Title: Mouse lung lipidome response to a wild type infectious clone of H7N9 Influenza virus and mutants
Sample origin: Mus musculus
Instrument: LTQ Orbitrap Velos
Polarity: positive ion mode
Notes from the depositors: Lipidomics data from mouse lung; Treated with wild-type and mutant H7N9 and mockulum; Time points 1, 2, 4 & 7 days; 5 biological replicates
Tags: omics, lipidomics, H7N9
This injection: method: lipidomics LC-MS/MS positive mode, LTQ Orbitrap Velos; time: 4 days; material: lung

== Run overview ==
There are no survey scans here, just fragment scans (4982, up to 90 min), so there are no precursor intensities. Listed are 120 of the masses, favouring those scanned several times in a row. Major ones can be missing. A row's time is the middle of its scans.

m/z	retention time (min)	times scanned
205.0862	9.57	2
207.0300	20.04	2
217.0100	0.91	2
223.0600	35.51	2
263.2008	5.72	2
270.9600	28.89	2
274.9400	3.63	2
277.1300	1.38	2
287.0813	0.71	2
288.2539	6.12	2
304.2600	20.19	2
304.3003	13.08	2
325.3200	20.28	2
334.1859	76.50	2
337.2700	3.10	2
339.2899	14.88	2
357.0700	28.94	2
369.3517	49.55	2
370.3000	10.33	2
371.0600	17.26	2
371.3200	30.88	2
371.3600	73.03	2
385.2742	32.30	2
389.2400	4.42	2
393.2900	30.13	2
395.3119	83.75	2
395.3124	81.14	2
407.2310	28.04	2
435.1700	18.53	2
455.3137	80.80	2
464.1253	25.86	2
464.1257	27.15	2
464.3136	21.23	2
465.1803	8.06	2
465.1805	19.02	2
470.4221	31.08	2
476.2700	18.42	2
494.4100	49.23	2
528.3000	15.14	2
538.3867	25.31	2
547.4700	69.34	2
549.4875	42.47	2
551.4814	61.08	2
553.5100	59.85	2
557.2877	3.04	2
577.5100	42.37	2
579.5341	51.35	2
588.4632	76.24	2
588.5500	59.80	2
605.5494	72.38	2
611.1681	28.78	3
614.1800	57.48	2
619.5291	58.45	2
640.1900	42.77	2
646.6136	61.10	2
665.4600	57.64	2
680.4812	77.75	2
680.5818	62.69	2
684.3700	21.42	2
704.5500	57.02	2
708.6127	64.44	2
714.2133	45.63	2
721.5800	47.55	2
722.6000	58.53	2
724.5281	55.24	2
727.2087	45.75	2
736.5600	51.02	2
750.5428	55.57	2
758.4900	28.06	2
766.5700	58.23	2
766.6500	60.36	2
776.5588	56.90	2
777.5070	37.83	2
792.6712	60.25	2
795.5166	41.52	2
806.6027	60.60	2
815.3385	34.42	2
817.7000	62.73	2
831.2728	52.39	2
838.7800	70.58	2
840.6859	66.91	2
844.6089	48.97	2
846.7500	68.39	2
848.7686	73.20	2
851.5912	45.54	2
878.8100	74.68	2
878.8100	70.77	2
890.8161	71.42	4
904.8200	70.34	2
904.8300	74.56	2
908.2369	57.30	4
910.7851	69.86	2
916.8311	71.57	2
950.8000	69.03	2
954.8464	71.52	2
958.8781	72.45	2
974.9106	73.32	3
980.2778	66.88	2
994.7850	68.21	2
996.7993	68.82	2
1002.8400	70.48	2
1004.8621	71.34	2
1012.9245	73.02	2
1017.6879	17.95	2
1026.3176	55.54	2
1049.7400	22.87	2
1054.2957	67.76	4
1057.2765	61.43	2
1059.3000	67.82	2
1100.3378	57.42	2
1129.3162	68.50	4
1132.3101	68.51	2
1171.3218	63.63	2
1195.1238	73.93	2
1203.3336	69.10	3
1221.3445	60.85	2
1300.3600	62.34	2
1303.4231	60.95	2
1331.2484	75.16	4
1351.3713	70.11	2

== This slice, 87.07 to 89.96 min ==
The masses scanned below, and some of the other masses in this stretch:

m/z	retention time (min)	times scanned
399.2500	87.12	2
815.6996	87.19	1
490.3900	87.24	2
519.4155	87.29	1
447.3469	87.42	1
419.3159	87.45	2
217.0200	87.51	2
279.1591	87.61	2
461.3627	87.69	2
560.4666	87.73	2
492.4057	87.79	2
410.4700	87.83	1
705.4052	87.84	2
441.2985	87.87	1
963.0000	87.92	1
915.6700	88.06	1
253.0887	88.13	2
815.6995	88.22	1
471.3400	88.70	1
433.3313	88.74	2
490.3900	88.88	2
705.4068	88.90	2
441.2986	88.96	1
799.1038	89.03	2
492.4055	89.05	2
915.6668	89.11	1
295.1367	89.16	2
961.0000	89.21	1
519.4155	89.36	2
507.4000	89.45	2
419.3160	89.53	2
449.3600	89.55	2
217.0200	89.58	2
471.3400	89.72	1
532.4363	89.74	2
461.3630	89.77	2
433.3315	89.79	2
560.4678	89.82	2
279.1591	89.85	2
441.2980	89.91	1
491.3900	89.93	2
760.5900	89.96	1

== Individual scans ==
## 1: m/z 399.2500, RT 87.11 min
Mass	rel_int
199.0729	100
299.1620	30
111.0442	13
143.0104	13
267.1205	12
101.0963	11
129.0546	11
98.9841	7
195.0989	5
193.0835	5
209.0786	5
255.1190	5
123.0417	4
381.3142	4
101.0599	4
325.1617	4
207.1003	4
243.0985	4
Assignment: [M+H]+ of C18H39O7P; probably Tri(butoxyethyl)phosphate, CCCCOCCOP(=O)(OCCOCCCC)OCCOCCCC or a near isomer. Confidence 0.88.
Peak formulas, by exact mass: 98.9841 H4O4P+; 101.0599 C5H9O2+; 101.0963 C6H13O+; 111.0442 C6H7O2+; 129.0546 C6H9O3+; 143.0104 C2H8O5P+; 199.0729 C6H16O5P+; 299.1620 C12H28O6P+
Chance of each structure for C18H39O7P [M+H]+: Tri(butoxyethyl)phosphate, CCCCOCCOP(=O)(OCCOCCCC)OCCOCCCC (0.44); none of these (0.56)

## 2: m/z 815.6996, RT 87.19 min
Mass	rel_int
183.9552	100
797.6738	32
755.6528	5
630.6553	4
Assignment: Tentative composition C47H96N2O6P+.

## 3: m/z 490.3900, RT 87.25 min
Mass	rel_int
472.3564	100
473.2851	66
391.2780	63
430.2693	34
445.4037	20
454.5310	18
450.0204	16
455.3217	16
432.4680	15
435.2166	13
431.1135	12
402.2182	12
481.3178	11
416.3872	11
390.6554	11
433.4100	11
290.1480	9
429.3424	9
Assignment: Tentative composition C30H52NO4+.

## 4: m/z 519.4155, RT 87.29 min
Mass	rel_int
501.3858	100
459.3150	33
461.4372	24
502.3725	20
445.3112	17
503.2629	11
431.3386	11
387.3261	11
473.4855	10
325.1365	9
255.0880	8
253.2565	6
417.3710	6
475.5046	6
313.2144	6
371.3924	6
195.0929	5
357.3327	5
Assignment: Tentative composition C31H55N2O4+. This scan alone may not settle the call.

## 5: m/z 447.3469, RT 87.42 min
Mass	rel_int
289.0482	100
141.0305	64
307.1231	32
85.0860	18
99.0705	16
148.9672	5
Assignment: Tentative composition C28H47O4+. This scan alone may not settle the call. Some main peaks are unassigned, so the spectrum may be mixed.

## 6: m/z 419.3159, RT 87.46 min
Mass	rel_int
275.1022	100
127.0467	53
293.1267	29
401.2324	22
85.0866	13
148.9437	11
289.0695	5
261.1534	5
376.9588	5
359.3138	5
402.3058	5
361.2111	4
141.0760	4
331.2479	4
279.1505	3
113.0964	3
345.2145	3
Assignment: Tentative composition C26H43O4+. This scan alone may not settle the call. Some main peaks are unassigned, so the spectrum may be mixed.

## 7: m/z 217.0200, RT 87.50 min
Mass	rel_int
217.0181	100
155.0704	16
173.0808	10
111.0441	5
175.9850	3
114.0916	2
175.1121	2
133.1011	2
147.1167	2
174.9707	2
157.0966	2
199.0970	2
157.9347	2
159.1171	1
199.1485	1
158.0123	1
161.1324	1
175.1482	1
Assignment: Unassigned.

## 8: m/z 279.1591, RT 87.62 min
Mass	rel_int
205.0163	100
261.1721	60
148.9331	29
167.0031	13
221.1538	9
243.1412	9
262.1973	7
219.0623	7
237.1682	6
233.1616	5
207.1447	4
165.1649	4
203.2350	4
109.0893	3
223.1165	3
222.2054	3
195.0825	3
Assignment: Composition C16H23O4+; not identified further. This scan alone may not settle the call. Some main peaks are unassigned, so the spectrum may be mixed.

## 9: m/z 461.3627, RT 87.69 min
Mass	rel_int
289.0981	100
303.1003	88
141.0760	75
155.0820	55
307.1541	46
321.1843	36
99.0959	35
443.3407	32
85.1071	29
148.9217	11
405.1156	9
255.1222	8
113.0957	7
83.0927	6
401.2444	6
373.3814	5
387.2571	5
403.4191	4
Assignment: Composition C29H49O4+; not identified further. This scan alone may not settle the call. Some main peaks are unassigned, so the spectrum may be mixed.

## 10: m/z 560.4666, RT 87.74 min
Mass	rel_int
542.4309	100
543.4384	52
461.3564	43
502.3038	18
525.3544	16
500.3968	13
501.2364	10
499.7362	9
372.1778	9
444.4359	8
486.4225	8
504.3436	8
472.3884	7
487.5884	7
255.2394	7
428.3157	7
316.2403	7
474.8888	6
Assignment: Tentative composition C35H62NO4+. This scan alone may not settle the call.

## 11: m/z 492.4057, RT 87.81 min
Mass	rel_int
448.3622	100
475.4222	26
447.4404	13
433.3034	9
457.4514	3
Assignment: Tentative composition C30H54NO4+. This scan alone may not settle the call. Some main peaks are unassigned, so the spectrum may be mixed.

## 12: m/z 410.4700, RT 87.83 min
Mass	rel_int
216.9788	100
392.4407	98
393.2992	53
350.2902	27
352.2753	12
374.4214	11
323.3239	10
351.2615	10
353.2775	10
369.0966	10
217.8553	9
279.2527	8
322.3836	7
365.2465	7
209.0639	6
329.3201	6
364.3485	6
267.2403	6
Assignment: Tentative composition C28H60N+. This scan alone may not settle the call.

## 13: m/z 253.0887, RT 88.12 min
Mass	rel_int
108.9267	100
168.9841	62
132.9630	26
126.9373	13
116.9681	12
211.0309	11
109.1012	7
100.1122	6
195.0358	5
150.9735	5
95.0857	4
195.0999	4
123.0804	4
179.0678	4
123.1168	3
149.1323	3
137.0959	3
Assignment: By mass alone: 109.1012 C8H13+.

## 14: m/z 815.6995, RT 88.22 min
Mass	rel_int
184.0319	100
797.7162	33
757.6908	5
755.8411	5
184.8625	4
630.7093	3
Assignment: Probably SM 42:1;O2, C47H95N2O6P, as [M+H]+. This scan alone may not settle the call. Confidence 0.76.

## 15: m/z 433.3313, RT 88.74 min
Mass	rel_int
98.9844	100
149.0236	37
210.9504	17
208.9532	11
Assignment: Tentative composition C27H45O4+. This scan alone may not settle the call. Some main peaks are unassigned, so the spectrum may be mixed.

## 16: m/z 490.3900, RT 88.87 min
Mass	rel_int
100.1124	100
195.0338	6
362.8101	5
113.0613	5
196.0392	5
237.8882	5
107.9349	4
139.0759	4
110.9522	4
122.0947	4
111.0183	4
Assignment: Tentative composition C30H52NO4+. This scan alone may not settle the call. Confidence 0.84.
Peak formulas, by exact mass: 100.1124 C6H14N+; 139.0759 C8H11O2+

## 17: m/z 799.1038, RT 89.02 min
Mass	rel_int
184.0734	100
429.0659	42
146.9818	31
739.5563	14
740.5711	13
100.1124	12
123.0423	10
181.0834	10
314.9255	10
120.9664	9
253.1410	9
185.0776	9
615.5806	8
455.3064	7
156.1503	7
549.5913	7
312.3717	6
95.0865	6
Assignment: By mass alone: 100.1124 C6H14N+, 95.0865 C7H11+.

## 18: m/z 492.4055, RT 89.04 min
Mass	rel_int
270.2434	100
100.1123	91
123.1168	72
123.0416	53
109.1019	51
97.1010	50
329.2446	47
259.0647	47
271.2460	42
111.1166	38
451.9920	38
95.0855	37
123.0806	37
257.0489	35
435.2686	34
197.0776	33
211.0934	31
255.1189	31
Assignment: Tentative composition C30H54NO4+.

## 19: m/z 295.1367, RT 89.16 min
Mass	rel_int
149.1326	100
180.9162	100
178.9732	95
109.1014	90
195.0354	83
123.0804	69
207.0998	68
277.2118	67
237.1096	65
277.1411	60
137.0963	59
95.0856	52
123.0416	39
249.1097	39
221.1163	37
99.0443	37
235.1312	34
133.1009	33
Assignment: By mass alone: 149.1326 C11H17+, 137.0963 C9H13O+, 133.1009 C10H13+, 109.1014 C8H13+, 99.0443 C5H7O2+, 95.0856 C7H11+.

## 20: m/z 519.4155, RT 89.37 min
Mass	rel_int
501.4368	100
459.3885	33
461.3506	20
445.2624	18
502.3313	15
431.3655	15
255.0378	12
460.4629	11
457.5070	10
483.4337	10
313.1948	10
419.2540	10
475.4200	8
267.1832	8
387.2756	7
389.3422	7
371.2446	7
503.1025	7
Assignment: Tentative composition C31H55N2O4+. This scan alone may not settle the call. Some main peaks are unassigned, so the spectrum may be mixed.

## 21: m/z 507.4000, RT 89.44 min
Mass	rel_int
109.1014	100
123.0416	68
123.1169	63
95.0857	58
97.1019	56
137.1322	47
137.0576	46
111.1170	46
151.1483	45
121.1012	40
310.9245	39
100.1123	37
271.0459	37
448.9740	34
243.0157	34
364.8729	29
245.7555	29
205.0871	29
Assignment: By mass alone: 151.1483 C11H19+, 137.1322 C10H17+, 123.1169 C9H15+, 121.1012 C9H13+, 111.1170 C8H15+, 109.1014 C8H13+, 100.1123 C6H14N+, 97.1019 C7H13+, 95.0857 C7H11+.

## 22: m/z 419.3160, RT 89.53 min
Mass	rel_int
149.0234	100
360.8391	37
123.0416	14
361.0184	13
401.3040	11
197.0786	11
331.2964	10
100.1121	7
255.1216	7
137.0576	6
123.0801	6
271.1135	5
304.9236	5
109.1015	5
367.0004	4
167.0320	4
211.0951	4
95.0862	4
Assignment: [M+H]+ of C26H42O4; a weak lead is Diisononyl phthalate, CC(C)CCCCCCOC(=O)c1ccccc1C(=O)OCCCCCCC(C)C or something close to it. Confidence 0.56.
Peak formulas, by exact mass: 95.0862 C7H11+; 109.1015 C8H13+; 123.0801 C8H11O+; 149.0234 C8H5O3+; 401.3040 C26H41O3+ (loss of H2O)
Chance of each structure for C26H42O4 [M+H]+: Diisononyl phthalate, CC(C)CCCCCCOC(=O)c1ccccc1C(=O)OCCCCCCC(C)C (0.50); none of these (0.50)

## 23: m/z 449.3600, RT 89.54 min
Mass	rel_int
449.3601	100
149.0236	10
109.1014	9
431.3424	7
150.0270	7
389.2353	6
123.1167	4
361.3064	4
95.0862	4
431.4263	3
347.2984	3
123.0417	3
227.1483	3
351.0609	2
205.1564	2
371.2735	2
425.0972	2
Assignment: By mass alone: 123.1167 C9H15+, 109.1014 C8H13+, 95.0862 C7H11+.

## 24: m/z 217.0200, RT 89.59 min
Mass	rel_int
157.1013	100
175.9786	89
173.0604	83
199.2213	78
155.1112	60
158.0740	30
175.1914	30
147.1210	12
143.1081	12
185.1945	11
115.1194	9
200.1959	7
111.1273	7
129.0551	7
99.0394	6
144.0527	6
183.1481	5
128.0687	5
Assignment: Not annotated.

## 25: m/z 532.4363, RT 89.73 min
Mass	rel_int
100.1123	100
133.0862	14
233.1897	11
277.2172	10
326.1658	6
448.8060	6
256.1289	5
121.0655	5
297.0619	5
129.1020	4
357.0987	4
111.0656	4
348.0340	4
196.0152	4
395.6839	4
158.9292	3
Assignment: Candidate ion formulas, none certain: C33H58NO4+ 0.75. If C33H58NO4+: assigned ions: 277.2172 C18H29O2+, 233.1897 C16H25O+, 121.0655 C8H9O+, 100.1123 C6H14N+.

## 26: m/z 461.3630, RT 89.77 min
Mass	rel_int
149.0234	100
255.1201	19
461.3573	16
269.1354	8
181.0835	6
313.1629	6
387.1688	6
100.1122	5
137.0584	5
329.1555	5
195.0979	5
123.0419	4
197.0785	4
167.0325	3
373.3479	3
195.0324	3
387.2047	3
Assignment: C29H49O4+; most likely C29H48O4 as [M+H]+. No structure assigned. Confidence 0.86. Class: Benzene and substituted derivatives. This scan alone may not settle the call.
Peak formulas, by exact mass: 149.0234 C8H5O3+
Chance of each structure for C29H48O4 [M+H]+: 1-O-decyl 2-O-undecyl benzene-1,2-dicarboxylate, CCCCCCCCCCCOC(=O)c1ccccc1C(=O)OCCCCCCCCCC (0.13); 2-henicosoxycarbonylbenzoic acid, CCCCCCCCCCCCCCCCCCCCCOC(=O)c1ccccc1C(=O)O (0.08); none of these (0.79)

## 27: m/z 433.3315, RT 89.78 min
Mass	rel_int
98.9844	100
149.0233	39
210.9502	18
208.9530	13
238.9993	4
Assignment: Tentative composition C27H45O4+. This scan alone may not settle the call. Some main peaks are unassigned, so the spectrum may be mixed.

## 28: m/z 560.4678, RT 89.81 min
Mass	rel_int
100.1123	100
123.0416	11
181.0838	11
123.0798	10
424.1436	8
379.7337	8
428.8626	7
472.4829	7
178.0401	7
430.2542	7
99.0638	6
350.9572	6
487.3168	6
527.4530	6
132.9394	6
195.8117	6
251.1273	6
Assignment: Tentative composition C35H62NO4+. This scan alone may not settle the call. Confidence 0.74.
Peak formulas, by exact mass: 100.1123 C6H14N+; 123.0798 C8H11O+; 251.1273 C14H19O4+

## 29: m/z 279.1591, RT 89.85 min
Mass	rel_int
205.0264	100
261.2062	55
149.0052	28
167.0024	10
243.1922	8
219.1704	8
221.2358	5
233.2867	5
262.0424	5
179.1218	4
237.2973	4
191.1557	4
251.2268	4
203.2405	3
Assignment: Composition C16H23O4+; not identified further. This scan alone may not settle the call. Some main peaks are unassigned, so the spectrum may be mixed.

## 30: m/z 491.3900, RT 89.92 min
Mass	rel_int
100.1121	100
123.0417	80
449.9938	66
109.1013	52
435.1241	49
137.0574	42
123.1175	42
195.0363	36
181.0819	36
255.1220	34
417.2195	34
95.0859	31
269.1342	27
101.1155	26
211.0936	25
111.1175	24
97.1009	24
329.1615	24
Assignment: By mass alone: 123.1175 C9H15+, 111.1175 C8H15+, 109.1013 C8H13+, 100.1121 C6H14N+, 97.1009 C7H13+, 95.0859 C7H11+.

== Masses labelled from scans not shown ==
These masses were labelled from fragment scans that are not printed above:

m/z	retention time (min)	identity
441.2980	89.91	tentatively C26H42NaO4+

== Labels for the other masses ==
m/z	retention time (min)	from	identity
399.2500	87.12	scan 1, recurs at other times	likely Tri(butoxyethyl)phosphate or an isomer, C18H39O7P [M+H]+, usually a lab contaminant (perhaps background, or a peak's tail)
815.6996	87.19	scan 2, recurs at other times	tentatively C47H96N2O6P+ (perhaps background, or a peak's tail)
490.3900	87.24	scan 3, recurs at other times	tentatively C30H52NO4+ (perhaps background, or a peak's tail)
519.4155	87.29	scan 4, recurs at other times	tentatively C31H55N2O4+ (perhaps background, or a peak's tail)
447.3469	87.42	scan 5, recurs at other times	tentatively C28H47O4+ (the spectrum may be mixed) (perhaps background, or a peak's tail)
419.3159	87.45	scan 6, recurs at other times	tentatively C26H43O4+ (the spectrum may be mixed) (perhaps background, or a peak's tail)
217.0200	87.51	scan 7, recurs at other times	unknown (perhaps background, or a peak's tail)
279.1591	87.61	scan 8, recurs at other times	probably C16H23O4+ (the spectrum may be mixed) (perhaps background, or a peak's tail)
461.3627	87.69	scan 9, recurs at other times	probably C29H49O4+ (the spectrum may be mixed) (perhaps background, or a peak's tail)
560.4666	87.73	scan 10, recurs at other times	tentatively C35H62NO4+ (perhaps background, or a peak's tail)
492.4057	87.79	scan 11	tentatively C30H54NO4+ (the spectrum may be mixed)
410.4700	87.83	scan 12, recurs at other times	tentatively C28H60N+ (perhaps background, or a peak's tail)
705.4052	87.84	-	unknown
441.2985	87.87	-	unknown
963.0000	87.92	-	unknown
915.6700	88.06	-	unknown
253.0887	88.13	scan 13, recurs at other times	unknown (perhaps background, or a peak's tail)
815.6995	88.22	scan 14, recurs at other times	likely SM 42:1;O2, C47H95N2O6P [M+H]+ (perhaps background, or a peak's tail)
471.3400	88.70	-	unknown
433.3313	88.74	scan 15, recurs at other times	tentatively C27H45O4+ (the spectrum may be mixed) (perhaps background, or a peak's tail)
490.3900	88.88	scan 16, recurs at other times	tentatively C30H52NO4+ (perhaps background, or a peak's tail)
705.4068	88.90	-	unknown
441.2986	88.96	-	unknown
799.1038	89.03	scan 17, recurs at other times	unknown (perhaps background, or a peak's tail)
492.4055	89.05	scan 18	tentatively C30H54NO4+
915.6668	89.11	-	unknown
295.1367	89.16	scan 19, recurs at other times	unknown (perhaps background, or a peak's tail)
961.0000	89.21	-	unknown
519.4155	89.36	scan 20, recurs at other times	tentatively C31H55N2O4+ (the spectrum may be mixed) (perhaps background, or a peak's tail)
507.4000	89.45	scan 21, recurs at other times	unknown (perhaps background, or a peak's tail)
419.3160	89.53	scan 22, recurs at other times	tentatively Diisononyl phthalate or an isomer, C26H42O4 [M+H]+, usually a lab contaminant (perhaps background, or a peak's tail)
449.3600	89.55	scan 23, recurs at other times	unknown (perhaps background, or a peak's tail)
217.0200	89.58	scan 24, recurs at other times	unknown (perhaps background, or a peak's tail)
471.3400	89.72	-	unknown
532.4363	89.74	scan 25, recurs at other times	unknown (perhaps background, or a peak's tail)
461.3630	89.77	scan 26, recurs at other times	probably C29H48O4 [M+H]+ (perhaps background, or a peak's tail)
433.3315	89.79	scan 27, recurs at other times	tentatively C27H45O4+ (the spectrum may be mixed) (perhaps background, or a peak's tail)
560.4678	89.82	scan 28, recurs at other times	tentatively C35H62NO4+ (perhaps background, or a peak's tail)
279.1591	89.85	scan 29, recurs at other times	probably C16H23O4+ (the spectrum may be mixed) (perhaps background, or a peak's tail)
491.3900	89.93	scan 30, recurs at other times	unknown (perhaps background, or a peak's tail)
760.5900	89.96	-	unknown